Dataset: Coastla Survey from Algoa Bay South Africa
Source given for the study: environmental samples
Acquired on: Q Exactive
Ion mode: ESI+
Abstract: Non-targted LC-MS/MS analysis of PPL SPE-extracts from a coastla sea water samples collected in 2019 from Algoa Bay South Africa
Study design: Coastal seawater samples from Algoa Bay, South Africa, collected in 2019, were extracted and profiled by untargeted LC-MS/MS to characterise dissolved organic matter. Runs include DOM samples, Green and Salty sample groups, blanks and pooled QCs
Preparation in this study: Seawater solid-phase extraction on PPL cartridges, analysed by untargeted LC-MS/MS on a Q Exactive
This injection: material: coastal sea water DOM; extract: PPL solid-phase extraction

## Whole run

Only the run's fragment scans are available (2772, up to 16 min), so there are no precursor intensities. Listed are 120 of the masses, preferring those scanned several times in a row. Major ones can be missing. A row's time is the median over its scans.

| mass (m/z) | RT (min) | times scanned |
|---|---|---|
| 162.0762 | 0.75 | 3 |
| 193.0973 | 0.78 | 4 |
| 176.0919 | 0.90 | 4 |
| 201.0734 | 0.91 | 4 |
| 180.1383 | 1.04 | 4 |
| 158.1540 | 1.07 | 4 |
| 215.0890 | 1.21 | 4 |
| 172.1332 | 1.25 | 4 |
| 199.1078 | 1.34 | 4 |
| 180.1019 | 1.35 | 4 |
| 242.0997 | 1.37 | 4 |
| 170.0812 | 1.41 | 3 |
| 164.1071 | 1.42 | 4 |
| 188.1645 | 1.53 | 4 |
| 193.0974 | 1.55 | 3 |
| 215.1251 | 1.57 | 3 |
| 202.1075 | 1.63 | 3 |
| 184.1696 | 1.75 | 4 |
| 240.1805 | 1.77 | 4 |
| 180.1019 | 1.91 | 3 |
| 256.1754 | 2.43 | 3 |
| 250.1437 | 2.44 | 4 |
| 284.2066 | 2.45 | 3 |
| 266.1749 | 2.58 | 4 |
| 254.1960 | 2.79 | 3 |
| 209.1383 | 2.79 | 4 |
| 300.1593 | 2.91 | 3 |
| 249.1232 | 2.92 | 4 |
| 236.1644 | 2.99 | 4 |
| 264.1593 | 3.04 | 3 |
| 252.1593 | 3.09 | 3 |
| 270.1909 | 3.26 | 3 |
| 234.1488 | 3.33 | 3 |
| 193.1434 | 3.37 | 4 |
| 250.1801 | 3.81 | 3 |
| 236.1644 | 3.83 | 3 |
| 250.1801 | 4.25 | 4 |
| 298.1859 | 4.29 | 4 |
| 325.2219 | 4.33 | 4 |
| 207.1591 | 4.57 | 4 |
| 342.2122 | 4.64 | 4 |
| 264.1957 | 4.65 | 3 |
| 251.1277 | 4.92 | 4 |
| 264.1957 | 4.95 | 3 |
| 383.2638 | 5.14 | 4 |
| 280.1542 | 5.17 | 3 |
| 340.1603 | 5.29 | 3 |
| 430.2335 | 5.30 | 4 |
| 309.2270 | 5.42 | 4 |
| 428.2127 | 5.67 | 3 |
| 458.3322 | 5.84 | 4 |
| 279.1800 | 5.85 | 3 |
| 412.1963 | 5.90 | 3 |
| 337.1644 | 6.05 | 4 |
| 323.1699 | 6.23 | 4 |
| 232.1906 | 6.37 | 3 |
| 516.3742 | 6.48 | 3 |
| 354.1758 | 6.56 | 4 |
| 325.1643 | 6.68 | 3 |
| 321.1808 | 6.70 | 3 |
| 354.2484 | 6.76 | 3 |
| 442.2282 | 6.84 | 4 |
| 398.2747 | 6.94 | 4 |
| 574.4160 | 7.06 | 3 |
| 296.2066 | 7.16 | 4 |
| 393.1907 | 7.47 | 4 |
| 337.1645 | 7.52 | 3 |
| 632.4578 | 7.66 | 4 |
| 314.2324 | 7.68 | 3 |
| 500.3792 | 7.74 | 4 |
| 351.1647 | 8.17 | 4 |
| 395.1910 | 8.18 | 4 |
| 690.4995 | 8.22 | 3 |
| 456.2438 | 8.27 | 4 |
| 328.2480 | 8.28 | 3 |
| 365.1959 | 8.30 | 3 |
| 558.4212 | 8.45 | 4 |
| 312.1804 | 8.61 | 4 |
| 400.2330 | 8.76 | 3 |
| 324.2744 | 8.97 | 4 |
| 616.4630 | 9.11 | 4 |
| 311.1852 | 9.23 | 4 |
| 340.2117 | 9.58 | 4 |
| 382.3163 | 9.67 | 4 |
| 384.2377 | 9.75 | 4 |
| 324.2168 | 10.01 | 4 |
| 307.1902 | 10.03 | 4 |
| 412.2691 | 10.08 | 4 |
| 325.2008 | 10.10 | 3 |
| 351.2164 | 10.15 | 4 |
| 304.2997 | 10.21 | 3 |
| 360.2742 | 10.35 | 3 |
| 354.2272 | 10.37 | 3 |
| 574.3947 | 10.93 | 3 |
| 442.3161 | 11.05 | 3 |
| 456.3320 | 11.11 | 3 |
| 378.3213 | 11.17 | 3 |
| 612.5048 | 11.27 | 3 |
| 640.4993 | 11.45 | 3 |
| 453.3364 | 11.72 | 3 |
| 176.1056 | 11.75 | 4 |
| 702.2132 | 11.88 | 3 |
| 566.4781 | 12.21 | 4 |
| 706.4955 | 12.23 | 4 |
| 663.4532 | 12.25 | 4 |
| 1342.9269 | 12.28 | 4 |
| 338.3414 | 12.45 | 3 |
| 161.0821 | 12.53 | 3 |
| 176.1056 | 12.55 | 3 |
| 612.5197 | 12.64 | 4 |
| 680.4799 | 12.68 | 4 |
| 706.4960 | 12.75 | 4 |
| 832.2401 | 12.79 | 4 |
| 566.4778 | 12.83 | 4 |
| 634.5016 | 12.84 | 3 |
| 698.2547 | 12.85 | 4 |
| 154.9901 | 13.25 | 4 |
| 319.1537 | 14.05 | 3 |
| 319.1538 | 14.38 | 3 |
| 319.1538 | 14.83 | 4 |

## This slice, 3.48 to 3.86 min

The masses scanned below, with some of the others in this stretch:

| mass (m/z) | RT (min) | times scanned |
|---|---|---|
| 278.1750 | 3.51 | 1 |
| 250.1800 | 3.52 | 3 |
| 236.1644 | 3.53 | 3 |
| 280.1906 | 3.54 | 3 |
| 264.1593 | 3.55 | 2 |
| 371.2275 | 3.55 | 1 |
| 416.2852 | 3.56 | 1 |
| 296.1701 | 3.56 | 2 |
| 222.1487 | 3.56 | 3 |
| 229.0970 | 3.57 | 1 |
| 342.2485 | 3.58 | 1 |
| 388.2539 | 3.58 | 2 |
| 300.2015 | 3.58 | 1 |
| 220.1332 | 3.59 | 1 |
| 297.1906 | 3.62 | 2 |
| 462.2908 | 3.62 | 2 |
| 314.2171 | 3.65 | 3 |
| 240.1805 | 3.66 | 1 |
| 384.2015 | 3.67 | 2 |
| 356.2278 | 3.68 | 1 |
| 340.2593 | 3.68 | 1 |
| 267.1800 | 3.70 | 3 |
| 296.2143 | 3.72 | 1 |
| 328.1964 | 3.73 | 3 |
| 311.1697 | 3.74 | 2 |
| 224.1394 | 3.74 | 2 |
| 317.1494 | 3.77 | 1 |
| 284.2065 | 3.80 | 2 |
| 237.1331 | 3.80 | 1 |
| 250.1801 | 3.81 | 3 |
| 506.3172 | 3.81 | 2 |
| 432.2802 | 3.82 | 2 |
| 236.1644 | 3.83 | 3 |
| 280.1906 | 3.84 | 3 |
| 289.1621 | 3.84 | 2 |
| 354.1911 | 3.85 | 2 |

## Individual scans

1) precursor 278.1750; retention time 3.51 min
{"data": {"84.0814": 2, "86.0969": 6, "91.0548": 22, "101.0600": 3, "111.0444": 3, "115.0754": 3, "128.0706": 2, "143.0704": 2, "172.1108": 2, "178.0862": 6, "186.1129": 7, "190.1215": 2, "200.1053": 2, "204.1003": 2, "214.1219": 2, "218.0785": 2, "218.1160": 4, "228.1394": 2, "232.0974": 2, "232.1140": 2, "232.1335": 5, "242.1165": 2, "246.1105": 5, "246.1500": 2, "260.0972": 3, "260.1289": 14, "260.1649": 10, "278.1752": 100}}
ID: The ion is C16H24NO3+. Confidence 0.99.
Fragment ions: 84.0814 C5H10N+; 86.0969 C5H12N+; 91.0548 C7H7+; 101.0600 C5H9O2+; 111.0444 C6H7O2+; 115.0754 C6H11O2+; 128.0706 C6H10NO2+; 143.0704 C7H11O3+; 178.0862 C10H12NO2+; 186.1129 C9H16NO3+ loss of C7H8; 214.1219 C14H16NO+; 228.1394 C15H18NO+; 232.1335 C14H18NO2+ loss of C2H6O; 246.1500 C15H20NO2+ loss of CH4O; 260.1649 C16H22NO2+ loss of H2O; 278.1752 C16H24NO3+ precursor

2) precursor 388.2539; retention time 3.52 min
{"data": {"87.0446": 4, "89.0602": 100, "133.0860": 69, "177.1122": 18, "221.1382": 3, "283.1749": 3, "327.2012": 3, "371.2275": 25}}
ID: [M+NH4]+ of C16H34O9: Octaethylene glycol, OCCOCCOCCOCCOCCOCCOCCOCCO. Confidence 0.91. Class: Organooxygen compounds.
Fragment ions: 89.0602 C4H9O2+ (*CCOCCO); 177.1122 C8H17O4+ (*CCOCCOCCOCCO); 371.2275 C16H35O9+ loss of NH3
Structure candidates for C16H34O9 [M+NH4]+, most likely first: Octaethylene glycol, OCCOCCOCCOCCOCCOCCOCCOCCO, p=91%; something else, p=9%

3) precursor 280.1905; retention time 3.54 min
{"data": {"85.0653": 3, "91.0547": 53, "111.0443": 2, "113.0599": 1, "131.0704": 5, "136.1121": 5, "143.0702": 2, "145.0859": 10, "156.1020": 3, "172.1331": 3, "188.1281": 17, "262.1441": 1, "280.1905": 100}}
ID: The ion is C16H26NO3+. Confidence 0.99. Class: Benzene and substituted derivatives.
Fragment ions: 85.0653 C5H9O+; 91.0547 C7H7+; 131.0704 C6H11O3+; 136.1121 C9H14N+; 156.1020 C8H14NO2+; 172.1331 C9H18NO2+; 188.1281 C9H18NO3+ loss of C7H8; 280.1905 C16H26NO3+ precursor

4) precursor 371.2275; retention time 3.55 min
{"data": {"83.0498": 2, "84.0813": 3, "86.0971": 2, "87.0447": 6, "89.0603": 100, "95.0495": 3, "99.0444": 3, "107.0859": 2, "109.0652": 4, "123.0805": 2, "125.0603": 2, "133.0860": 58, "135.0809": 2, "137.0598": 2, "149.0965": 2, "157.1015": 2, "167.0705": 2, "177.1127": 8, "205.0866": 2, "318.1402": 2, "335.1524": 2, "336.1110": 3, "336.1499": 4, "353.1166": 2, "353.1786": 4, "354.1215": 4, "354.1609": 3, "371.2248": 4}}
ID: Appears at about the same time as scan 2, and together they fit one molecule, C16H34O9, as [M+NH4]+ there and [M+H]+ here. [M+H]+ of C16H34O9; best candidate, uncertain: Octaethylene glycol, OCCOCCOCCOCCOCCOCCOCCOCCO. Confidence 0.62.
Fragment ions: 87.0447 C4H7O2+; 89.0603 C4H9O2+; 109.0652 C7H9O+; 177.1127 C8H17O4+; 371.2248 C16H35O9+ precursor
Structure candidates for C16H34O9 [M+H]+, most likely first: Octaethylene glycol, OCCOCCOCCOCCOCCOCCOCCOCCO, p=62%; something else, p=38%

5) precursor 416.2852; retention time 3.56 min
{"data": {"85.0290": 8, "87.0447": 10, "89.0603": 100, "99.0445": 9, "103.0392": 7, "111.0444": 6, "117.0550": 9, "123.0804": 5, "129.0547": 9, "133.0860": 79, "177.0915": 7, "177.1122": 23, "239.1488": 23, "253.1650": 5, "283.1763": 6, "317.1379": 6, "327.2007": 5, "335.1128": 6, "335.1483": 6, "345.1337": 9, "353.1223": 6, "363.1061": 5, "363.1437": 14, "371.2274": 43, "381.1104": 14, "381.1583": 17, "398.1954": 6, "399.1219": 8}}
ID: Ion C18H42NO9+, likely [M+NH4]+ of C18H38O9; structure open. Confidence 0.91. Class: Organooxygen compounds.
Fragment ions: 85.0290 C4H5O2+; 87.0447 C4H7O2+; 89.0603 C4H9O2+; 99.0445 C5H7O2+; 103.0392 C4H7O3+; 111.0444 C6H7O2+; 117.0550 C5H9O3+; 123.0804 C8H11O+; 129.0547 C6H9O3+; 177.0915 C11H13O2+; 177.1122 C8H17O4+; 239.1488 C10H23O6+; 253.1650 C11H25O6+; 283.1763 C12H27O7+; 327.2007 C14H31O8+ loss of C4H11NO; 371.2274 C16H35O9+ loss of C2H7N

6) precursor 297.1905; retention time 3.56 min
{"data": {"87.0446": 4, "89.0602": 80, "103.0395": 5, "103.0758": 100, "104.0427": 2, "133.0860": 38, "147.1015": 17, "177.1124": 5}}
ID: Likely hexaethylene glycol monomethyl ether, COCCOCCOCCOCCOCCOCCO (C13H28O7, [M+H]+). Confidence 0.76. Class: Organooxygen compounds.
Fragment ions: 87.0446 C4H7O2+; 89.0602 C4H9O2+; 103.0395 C4H7O3+; 103.0758 C5H11O2+ (*CCOCCOC); 147.1015 C7H15O3+ (*CCOCCOCCOC); 177.1124 C8H17O4+
Structure candidates for C13H28O7 [M+H]+, most likely first: hexaethylene glycol monomethyl ether, COCCOCCOCCOCCOCCOCCO, p=76%; something else, p=24%

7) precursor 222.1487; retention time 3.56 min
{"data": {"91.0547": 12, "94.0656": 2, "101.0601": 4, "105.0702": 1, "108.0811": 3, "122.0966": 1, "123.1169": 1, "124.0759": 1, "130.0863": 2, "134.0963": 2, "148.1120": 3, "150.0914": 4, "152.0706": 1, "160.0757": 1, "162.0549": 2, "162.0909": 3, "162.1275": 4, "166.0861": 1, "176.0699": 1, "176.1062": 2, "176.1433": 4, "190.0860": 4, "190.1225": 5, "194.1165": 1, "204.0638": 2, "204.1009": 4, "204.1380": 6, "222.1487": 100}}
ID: The ion is C13H20NO2+. Confidence 1.00.
Fragment ions: 91.0547 C7H7+; 94.0656 C6H8N+; 101.0601 C5H9O2+; 105.0702 C8H9+; 108.0811 C7H10N+; 122.0966 C8H12N+; 123.1169 C9H15+ loss of C4H5NO2; 124.0759 C7H10NO+ loss of C6H10O; 130.0863 C6H12NO2+ loss of C7H8; 134.0963 C9H12N+ loss of C4H8O2; 148.1120 C10H14N+ loss of C3H6O2; 150.0914 C9H12NO+ loss of C4H8O; 152.0706 C8H10NO2+ loss of C5H10; 160.0757 C10H10NO+; 162.0909 C10H12NO+ loss of C3H8O; 162.1275 C11H16N+ loss of C2H4O2; 166.0861 C9H12NO2+ loss of C4H8; 176.1062 C11H14NO+ loss of C2H6O; 176.1433 C12H18N+ loss of CH2O2; 190.1225 C12H16NO+ loss of CH4O; 204.1380 C13H18NO+ loss of H2O; 222.1487 C13H20NO2+ precursor

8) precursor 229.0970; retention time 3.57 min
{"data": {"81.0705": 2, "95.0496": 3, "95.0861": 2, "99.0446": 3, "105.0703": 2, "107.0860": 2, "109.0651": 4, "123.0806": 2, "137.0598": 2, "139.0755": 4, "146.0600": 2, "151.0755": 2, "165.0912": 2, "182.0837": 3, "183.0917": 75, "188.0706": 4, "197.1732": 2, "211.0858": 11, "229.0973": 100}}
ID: Ion C13H13N2O2+, likely [M+H]+ of C13H12N2O2; structure open. Confidence 0.89.
Fragment ions: 99.0446 C5H7O2+; 109.0651 C7H9O+; 183.0917 C12H11N2+ loss of CH2O2; 188.0706 C11H10NO2+ loss of C2H3N; 211.0858 C13H11N2O+ loss of H2O; 229.0973 C13H13N2O2+ precursor

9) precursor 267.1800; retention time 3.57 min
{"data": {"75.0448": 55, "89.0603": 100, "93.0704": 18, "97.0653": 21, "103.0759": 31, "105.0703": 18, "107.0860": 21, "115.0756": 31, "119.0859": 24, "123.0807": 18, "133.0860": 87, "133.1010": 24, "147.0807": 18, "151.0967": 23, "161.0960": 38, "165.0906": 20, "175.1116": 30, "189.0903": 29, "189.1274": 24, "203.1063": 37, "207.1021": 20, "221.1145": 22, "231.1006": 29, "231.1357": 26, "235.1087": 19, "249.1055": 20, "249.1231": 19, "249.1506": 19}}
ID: Small ions: 151.0967 C6H15O4+, 123.0807 C8H11O+, 119.0859 C9H11+, 107.0860 C8H11+, 105.0703 C8H9+, 103.0759 C5H11O2+, 97.0653 C6H9O+. No confident formula. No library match.

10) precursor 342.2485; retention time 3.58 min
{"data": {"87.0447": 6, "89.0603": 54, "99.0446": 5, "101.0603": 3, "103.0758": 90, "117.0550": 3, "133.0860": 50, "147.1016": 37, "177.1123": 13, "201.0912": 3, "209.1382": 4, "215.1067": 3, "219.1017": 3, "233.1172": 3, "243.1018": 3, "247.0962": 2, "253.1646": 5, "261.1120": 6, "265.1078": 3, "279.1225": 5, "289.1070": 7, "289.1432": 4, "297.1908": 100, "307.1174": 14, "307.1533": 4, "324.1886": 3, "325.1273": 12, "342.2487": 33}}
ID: Likely magnesium adduct ion: MgC17H36NO4+. Confidence 0.56.

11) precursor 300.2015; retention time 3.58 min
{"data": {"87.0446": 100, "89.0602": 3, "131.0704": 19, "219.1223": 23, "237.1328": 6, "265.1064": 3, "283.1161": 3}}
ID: [M+NH4]+ of C12H26O7; a weak lead is Hexaethylene glycol, OCCOCCOCCOCCOCCOCCO or something close to it. Confidence 0.61.
Fragment ions: 87.0446 C4H7O2+; 131.0704 C6H11O3+; 219.1223 C10H19O5+; 237.1328 C10H21O6+
Structure candidates for C12H26O7 [M+NH4]+, most likely first: Hexaethylene glycol, OCCOCCOCCOCCOCCOCCO, p=37%; something else, p=63%

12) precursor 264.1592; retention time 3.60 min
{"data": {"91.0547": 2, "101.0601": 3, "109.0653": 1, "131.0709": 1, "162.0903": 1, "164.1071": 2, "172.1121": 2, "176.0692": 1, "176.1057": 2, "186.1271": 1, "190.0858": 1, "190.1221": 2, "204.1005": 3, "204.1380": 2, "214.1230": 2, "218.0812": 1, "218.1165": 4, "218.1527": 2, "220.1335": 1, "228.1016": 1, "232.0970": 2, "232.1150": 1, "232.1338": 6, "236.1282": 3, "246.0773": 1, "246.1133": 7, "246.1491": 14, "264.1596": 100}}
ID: Ion C15H22NO3+, likely [M+H]+ of C15H21NO3; structure open. Confidence 0.88.
Fragment ions: 91.0547 C7H7+; 101.0601 C5H9O2+; 109.0653 C7H9O+; 131.0709 C6H11O3+; 164.1071 C10H14NO+; 172.1121 C12H14N+ loss of C3H8O3; 186.1271 C13H16N+ loss of C2H6O3; 190.0858 C11H12NO2+ loss of C4H10O; 190.1221 C12H16NO+ loss of C3H6O2; 204.1380 C13H18NO+ loss of C2H4O2; 214.1230 C14H16NO+; 220.1335 C13H18NO2+ loss of C2H4O; 232.1338 C14H18NO2+ loss of CH4O; 236.1282 C13H18NO3+ loss of C2H4; 246.1491 C15H20NO2+ loss of H2O; 264.1596 C15H22NO3+ precursor

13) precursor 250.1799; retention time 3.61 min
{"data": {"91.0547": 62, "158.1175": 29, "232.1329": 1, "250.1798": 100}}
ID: Ion C15H24NO2+, likely [M]+ of C15H24NO2; structure open. Confidence 0.91.
Fragment ions: 91.0547 C7H7+; 158.1175 C8H16NO2+ loss of C7H8; 250.1798 C15H24NO2+ precursor
Structure candidates, most likely first: C[N+](C)(CCCCCC(=O)O)Cc1ccccc1 as [M]+ (in silico), p=21%; 8-(benzylamino)octanoic acid, O=C(O)CCCCCCCNCc1ccccc1 as [M+H]+, p=3%; something else, p=76%

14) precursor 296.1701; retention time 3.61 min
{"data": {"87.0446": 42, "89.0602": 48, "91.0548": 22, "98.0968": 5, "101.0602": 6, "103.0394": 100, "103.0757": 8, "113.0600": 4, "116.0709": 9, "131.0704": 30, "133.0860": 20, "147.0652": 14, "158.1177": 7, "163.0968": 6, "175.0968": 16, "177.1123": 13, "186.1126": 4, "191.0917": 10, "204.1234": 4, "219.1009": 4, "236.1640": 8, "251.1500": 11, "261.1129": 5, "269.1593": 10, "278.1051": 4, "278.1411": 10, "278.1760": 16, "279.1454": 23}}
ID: [M+NH4]+ of C12H22O7; best candidate, uncertain: 1,4,7,10,13,16-hexaoxacyclooctadecan-2-one, O=C1COCCOCCOCCOCCOCCO1. Confidence 0.63.
Fragment ions: 87.0446 C4H7O2+; 89.0602 C4H9O2+; 91.0548 C7H7+; 101.0602 C5H9O2+; 103.0394 C4H7O3+; 103.0757 C5H11O2+; 131.0704 C6H11O3+; 147.0652 C6H11O4+; 158.1177 C8H16NO2+; 163.0968 C7H15O4+; 175.0968 C8H15O4+; 177.1123 C8H17O4+; 186.1126 C9H16NO3+; 191.0917 C8H15O5+; 251.1500 C11H23O6+ loss of CH3NO; 269.1593 C11H25O7+ loss of HCN
Structure candidates for C12H22O7 [M+NH4]+, most likely first: 1,4,7,10,13,16-hexaoxacyclooctadecan-2-one, O=C1COCCOCCOCCOCCOCCO1, p=63%; something else, p=37%

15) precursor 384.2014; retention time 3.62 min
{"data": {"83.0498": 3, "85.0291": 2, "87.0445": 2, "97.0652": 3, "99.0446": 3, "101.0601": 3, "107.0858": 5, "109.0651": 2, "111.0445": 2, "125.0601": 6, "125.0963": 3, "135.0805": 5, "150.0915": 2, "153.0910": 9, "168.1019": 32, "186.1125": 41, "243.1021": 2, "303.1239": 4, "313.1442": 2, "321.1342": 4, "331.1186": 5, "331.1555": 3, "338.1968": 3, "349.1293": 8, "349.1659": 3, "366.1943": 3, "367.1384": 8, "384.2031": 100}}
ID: Ion C19H30NO7+, likely [M+H]+ of C19H29NO7; structure open. Confidence 0.93.
Fragment ions: 83.0498 C5H7O+; 85.0291 C4H5O2+; 87.0445 C4H7O2+; 97.0652 C6H9O+; 99.0446 C5H7O2+; 101.0601 C5H9O2+; 107.0858 C8H11+; 109.0651 C7H9O+; 111.0445 C6H7O2+; 125.0601 C7H9O2+; 125.0963 C8H13O+; 150.0915 C9H12NO+; 153.0910 C9H13O2+; 168.1019 C9H14NO2+; 186.1125 C9H16NO3+; 303.1239 C17H19O5+; 313.1442 C19H21O4+; 321.1342 C17H21O6+; 338.1968 C18H28NO5+ loss of CH2O2; 384.2031 C19H30NO7+ precursor

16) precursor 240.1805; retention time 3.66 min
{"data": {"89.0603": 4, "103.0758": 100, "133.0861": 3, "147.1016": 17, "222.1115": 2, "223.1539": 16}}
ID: [M+NH4]+ of C10H22O5: Tetraglyme, COCCOCCOCCOCCOC. Confidence 0.97. Class: Organooxygen compounds.
Fragment ions: 89.0603 C4H9O2+ (*COCCOC); 103.0758 C5H11O2+ (*CCOCCOC); 147.1016 C7H15O3+ (*CCOCCOCCOC); 223.1539 C10H23O5+ loss of NH3
Structure candidates for C10H22O5 [M+NH4]+, most likely first: Tetraglyme, COCCOCCOCCOCCOC, p=97%; something else, p=3%

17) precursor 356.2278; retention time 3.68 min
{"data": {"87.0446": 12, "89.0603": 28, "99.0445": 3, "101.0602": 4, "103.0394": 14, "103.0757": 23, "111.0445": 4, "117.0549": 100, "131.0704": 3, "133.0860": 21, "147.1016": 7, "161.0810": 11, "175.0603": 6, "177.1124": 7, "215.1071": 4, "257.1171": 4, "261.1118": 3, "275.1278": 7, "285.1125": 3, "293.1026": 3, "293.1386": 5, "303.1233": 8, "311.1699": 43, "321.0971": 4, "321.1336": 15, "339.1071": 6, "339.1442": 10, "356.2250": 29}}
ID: Ion C15H34NO8+, likely [M+NH4]+ of C15H30O8; structure open. Confidence 0.82.
Fragment ions: 87.0446 C4H7O2+; 89.0603 C4H9O2+; 103.0394 C4H7O3+; 103.0757 C5H11O2+; 117.0549 C5H9O3+; 147.1016 C7H15O3+; 161.0810 C7H13O4+; 175.0603 C7H11O5+; 177.1124 C8H17O4+; 311.1699 C13H27O8+ loss of C2H7N; 356.2250 C15H34NO8+ precursor
Structure candidates for C15H30O8 [M+NH4]+, most likely first: COCCOCCOCCOCCOCCOCCC(=O)OC, p=29%; something else, p=71%

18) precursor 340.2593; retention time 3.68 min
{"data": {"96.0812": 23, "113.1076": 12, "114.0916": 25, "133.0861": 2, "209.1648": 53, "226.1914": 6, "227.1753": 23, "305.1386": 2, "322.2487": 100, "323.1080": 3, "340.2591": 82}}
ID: Likely O=C1CCCCCNC(=O)CCCCCNC(=O)CCCCCN1 (C18H33N3O3, [M+H]+). Confidence 0.75. Class: Lactams.
Fragment ions: 96.0812 C6H10N+; 113.1076 C6H13N2+; 114.0916 C6H12NO+; 209.1648 C12H21N2O+; 226.1914 C12H24N3O+; 227.1753 C12H23N2O2+; 322.2487 C18H32N3O2+ loss of H2O; 340.2591 C18H34N3O3+ precursor
Structure candidates for C18H33N3O3 [M+H]+, most likely first: O=C1CCCCCNC(=O)CCCCCNC(=O)CCCCCN1, p=75%; something else, p=25%

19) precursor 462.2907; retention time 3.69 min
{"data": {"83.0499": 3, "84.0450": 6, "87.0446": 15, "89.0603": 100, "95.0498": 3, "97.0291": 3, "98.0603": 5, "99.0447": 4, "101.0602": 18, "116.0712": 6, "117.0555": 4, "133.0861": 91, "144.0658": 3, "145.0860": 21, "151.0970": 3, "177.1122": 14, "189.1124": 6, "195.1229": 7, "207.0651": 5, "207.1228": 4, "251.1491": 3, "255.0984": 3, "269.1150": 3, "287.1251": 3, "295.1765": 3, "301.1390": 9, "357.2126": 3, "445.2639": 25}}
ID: Ion C19H44NO11+, likely [M+NH4]+ of C19H40O11; structure open. Confidence 0.97.
Fragment ions: 87.0446 C4H7O2+; 89.0603 C4H9O2+; 99.0447 C5H7O2+; 101.0602 C5H9O2+; 177.1122 C8H17O4+; 189.1124 C9H17O4+; 195.1229 C8H19O5+; 207.0651 C11H11O4+; 445.2639 C19H41O11+ loss of NH3

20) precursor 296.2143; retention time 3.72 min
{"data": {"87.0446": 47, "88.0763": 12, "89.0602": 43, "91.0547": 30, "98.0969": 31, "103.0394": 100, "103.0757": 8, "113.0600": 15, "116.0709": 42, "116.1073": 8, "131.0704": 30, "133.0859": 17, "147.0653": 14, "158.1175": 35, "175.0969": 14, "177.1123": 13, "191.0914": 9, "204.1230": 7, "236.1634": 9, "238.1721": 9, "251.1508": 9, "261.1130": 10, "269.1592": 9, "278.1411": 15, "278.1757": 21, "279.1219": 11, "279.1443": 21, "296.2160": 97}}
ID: Small ions: 98.0969 C6H12N+, 91.0547 C7H7+, 89.0602 C4H9O2+. No confident formula. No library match.

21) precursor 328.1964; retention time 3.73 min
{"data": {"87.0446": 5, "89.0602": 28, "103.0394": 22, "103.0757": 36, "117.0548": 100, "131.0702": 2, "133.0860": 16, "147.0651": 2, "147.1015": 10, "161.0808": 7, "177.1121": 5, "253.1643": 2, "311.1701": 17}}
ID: Likely COC(=O)COCCOCCOCCOCCOCCO (C13H26O8, [M+NH4]+). Confidence 0.71. Class: Carboxylic acids and derivatives.
Fragment ions: 87.0446 C4H7O2+; 89.0602 C4H9O2+ (*CCOCCO); 103.0394 C4H7O3+; 103.0757 C5H11O2+; 117.0548 C5H9O3+; 147.1015 C7H15O3+; 161.0808 C7H13O4+; 177.1121 C8H17O4+ (*CCOCCOCCOCCO); 311.1701 C13H27O8+ loss of NH3
Structure candidates for C13H26O8 [M+NH4]+, most likely first: COC(=O)COCCOCCOCCOCCOCCO, p=71%; something else, p=29%

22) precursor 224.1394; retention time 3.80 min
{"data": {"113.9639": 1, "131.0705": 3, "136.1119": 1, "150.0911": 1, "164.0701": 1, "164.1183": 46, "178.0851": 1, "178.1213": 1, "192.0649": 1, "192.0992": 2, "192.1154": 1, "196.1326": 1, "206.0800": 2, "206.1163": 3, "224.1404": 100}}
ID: Neutral losses: C2H4O2 to 164.1183. Small ions: 164.1183 C9H14N3+. Candidate ion formulas, none certain: C11H18N3O2+ 0.19. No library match.

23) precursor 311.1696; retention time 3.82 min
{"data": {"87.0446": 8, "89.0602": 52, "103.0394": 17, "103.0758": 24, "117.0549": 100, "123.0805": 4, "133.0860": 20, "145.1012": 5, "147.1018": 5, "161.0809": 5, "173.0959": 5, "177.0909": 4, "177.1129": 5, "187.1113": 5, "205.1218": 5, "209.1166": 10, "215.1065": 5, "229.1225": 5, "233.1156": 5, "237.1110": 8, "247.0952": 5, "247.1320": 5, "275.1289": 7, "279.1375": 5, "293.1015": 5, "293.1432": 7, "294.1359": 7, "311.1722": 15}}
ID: Elutes with scan 21, and the two masses fit one molecule, C13H26O8, as [M+NH4]+ there and [M+H]+ here. [M+H]+ of C13H26O8; a weak lead is COC(=O)COCCOCCOCCOCCOCCO or something close to it. Confidence 0.51.
Fragment ions: 87.0446 C4H7O2+; 89.0602 C4H9O2+; 103.0394 C4H7O3+; 103.0758 C5H11O2+; 117.0549 C5H9O3+; 123.0805 C8H11O+; 147.1018 C7H15O3+; 161.0809 C7H13O4+; 177.0909 C11H13O2+; 177.1129 C8H17O4+; 209.1166 C12H17O3+; 311.1722 C13H27O8+ precursor
Structure candidates for C13H26O8 [M+H]+, most likely first: COC(=O)COCCOCCOCCOCCOCCO, p=20%; something else, p=80%

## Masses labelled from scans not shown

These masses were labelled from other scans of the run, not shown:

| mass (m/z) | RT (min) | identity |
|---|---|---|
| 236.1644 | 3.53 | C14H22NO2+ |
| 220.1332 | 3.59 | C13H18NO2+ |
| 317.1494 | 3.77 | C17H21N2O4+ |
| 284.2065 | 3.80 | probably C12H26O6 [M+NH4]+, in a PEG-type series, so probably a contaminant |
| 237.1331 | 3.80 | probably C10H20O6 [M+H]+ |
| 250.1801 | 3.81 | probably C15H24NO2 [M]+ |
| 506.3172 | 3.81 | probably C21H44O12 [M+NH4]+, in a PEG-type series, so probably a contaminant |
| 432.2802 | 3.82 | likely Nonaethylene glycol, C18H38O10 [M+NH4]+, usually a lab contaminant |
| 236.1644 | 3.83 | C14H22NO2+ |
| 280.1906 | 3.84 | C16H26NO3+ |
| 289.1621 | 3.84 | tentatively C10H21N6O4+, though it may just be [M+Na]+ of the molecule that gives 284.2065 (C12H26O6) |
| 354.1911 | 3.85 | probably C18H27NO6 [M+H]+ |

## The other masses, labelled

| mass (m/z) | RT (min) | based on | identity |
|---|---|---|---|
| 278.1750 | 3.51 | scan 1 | C16H24NO3+ |
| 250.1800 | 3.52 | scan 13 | probably C15H24NO2 [M]+ |
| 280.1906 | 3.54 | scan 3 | C16H26NO3+ |
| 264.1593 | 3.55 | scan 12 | probably C15H21NO3 [M+H]+ |
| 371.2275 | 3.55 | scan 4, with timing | probably [M+H]+ of the molecule that gives 388.2539 (Octaethylene glycol), usually a lab contaminant |
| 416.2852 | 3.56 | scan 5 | probably C18H38O9 [M+NH4]+, in a PEG-type series, so probably a contaminant |
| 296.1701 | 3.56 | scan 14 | tentatively 1,4,7,10,13,16-hexaoxacyclooctadecan-2-one, C12H22O7 [M+NH4]+, usually a lab contaminant |
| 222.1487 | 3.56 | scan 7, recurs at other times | C13H20NO2+ (perhaps background, or a peak's tail) |
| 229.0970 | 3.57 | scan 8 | probably C13H12N2O2 [M+H]+ |
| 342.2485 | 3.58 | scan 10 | probably a magnesium adduct ion |
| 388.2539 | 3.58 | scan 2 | Octaethylene glycol, C16H34O9 [M+NH4]+, usually a lab contaminant |
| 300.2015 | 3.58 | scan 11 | tentatively Hexaethylene glycol or an isomer, C12H26O7 [M+NH4]+, usually a lab contaminant |
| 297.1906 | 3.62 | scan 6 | likely hexaethylene glycol monomethyl ether, C13H28O7 [M+H]+, usually a lab contaminant |
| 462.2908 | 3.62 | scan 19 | probably C19H40O11 [M+NH4]+, in a PEG-type series, so probably a contaminant |
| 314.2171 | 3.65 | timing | probably [M+NH4]+ of the molecule that gives 297.1906 (likely hexaethylene glycol monomethyl ether), usually a lab contaminant |
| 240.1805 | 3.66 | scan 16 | Tetraglyme, C10H22O5 [M+NH4]+, usually a lab contaminant |
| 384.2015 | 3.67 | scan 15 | probably C19H29NO7 [M+H]+ |
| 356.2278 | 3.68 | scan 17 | probably C15H30O8 [M+NH4]+ |
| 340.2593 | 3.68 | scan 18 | likely O=C1CCCCCNC(=O)CCCCCNC(=O)CCCCCN1, C18H33N3O3 [M+H]+, usually a lab contaminant |
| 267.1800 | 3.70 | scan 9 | unknown |
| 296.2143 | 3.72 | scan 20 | unknown |
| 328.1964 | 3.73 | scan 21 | likely COC(=O)COCCOCCOCCOCCOCCO, C13H26O8 [M+NH4]+, usually a lab contaminant |
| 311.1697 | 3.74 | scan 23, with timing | probably [M+H]+ of the molecule that gives 328.1964 (likely COC(=O)COCCOCCOCCOCCOCCO), usually a lab contaminant |
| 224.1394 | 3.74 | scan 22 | unknown |

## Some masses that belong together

- At 3.58 min, 2 masses probably come from one molecule, Octaethylene glycol (C16H34O9), usually a lab contaminant: 388.2539 [M+NH4]+ and 371.2275 [M+H]+.
- At 3.62 min, 2 masses probably come from one molecule, likely hexaethylene glycol monomethyl ether (C13H28O7), usually a lab contaminant: 297.1906 [M+H]+ and 314.2171 [M+NH4]+.
- At 3.73 min, 2 masses probably come from one molecule, likely COC(=O)COCCOCCOCCOCCOCCO (C13H26O8), usually a lab contaminant: 328.1964 [M+NH4]+ and 311.1697 [M+H]+.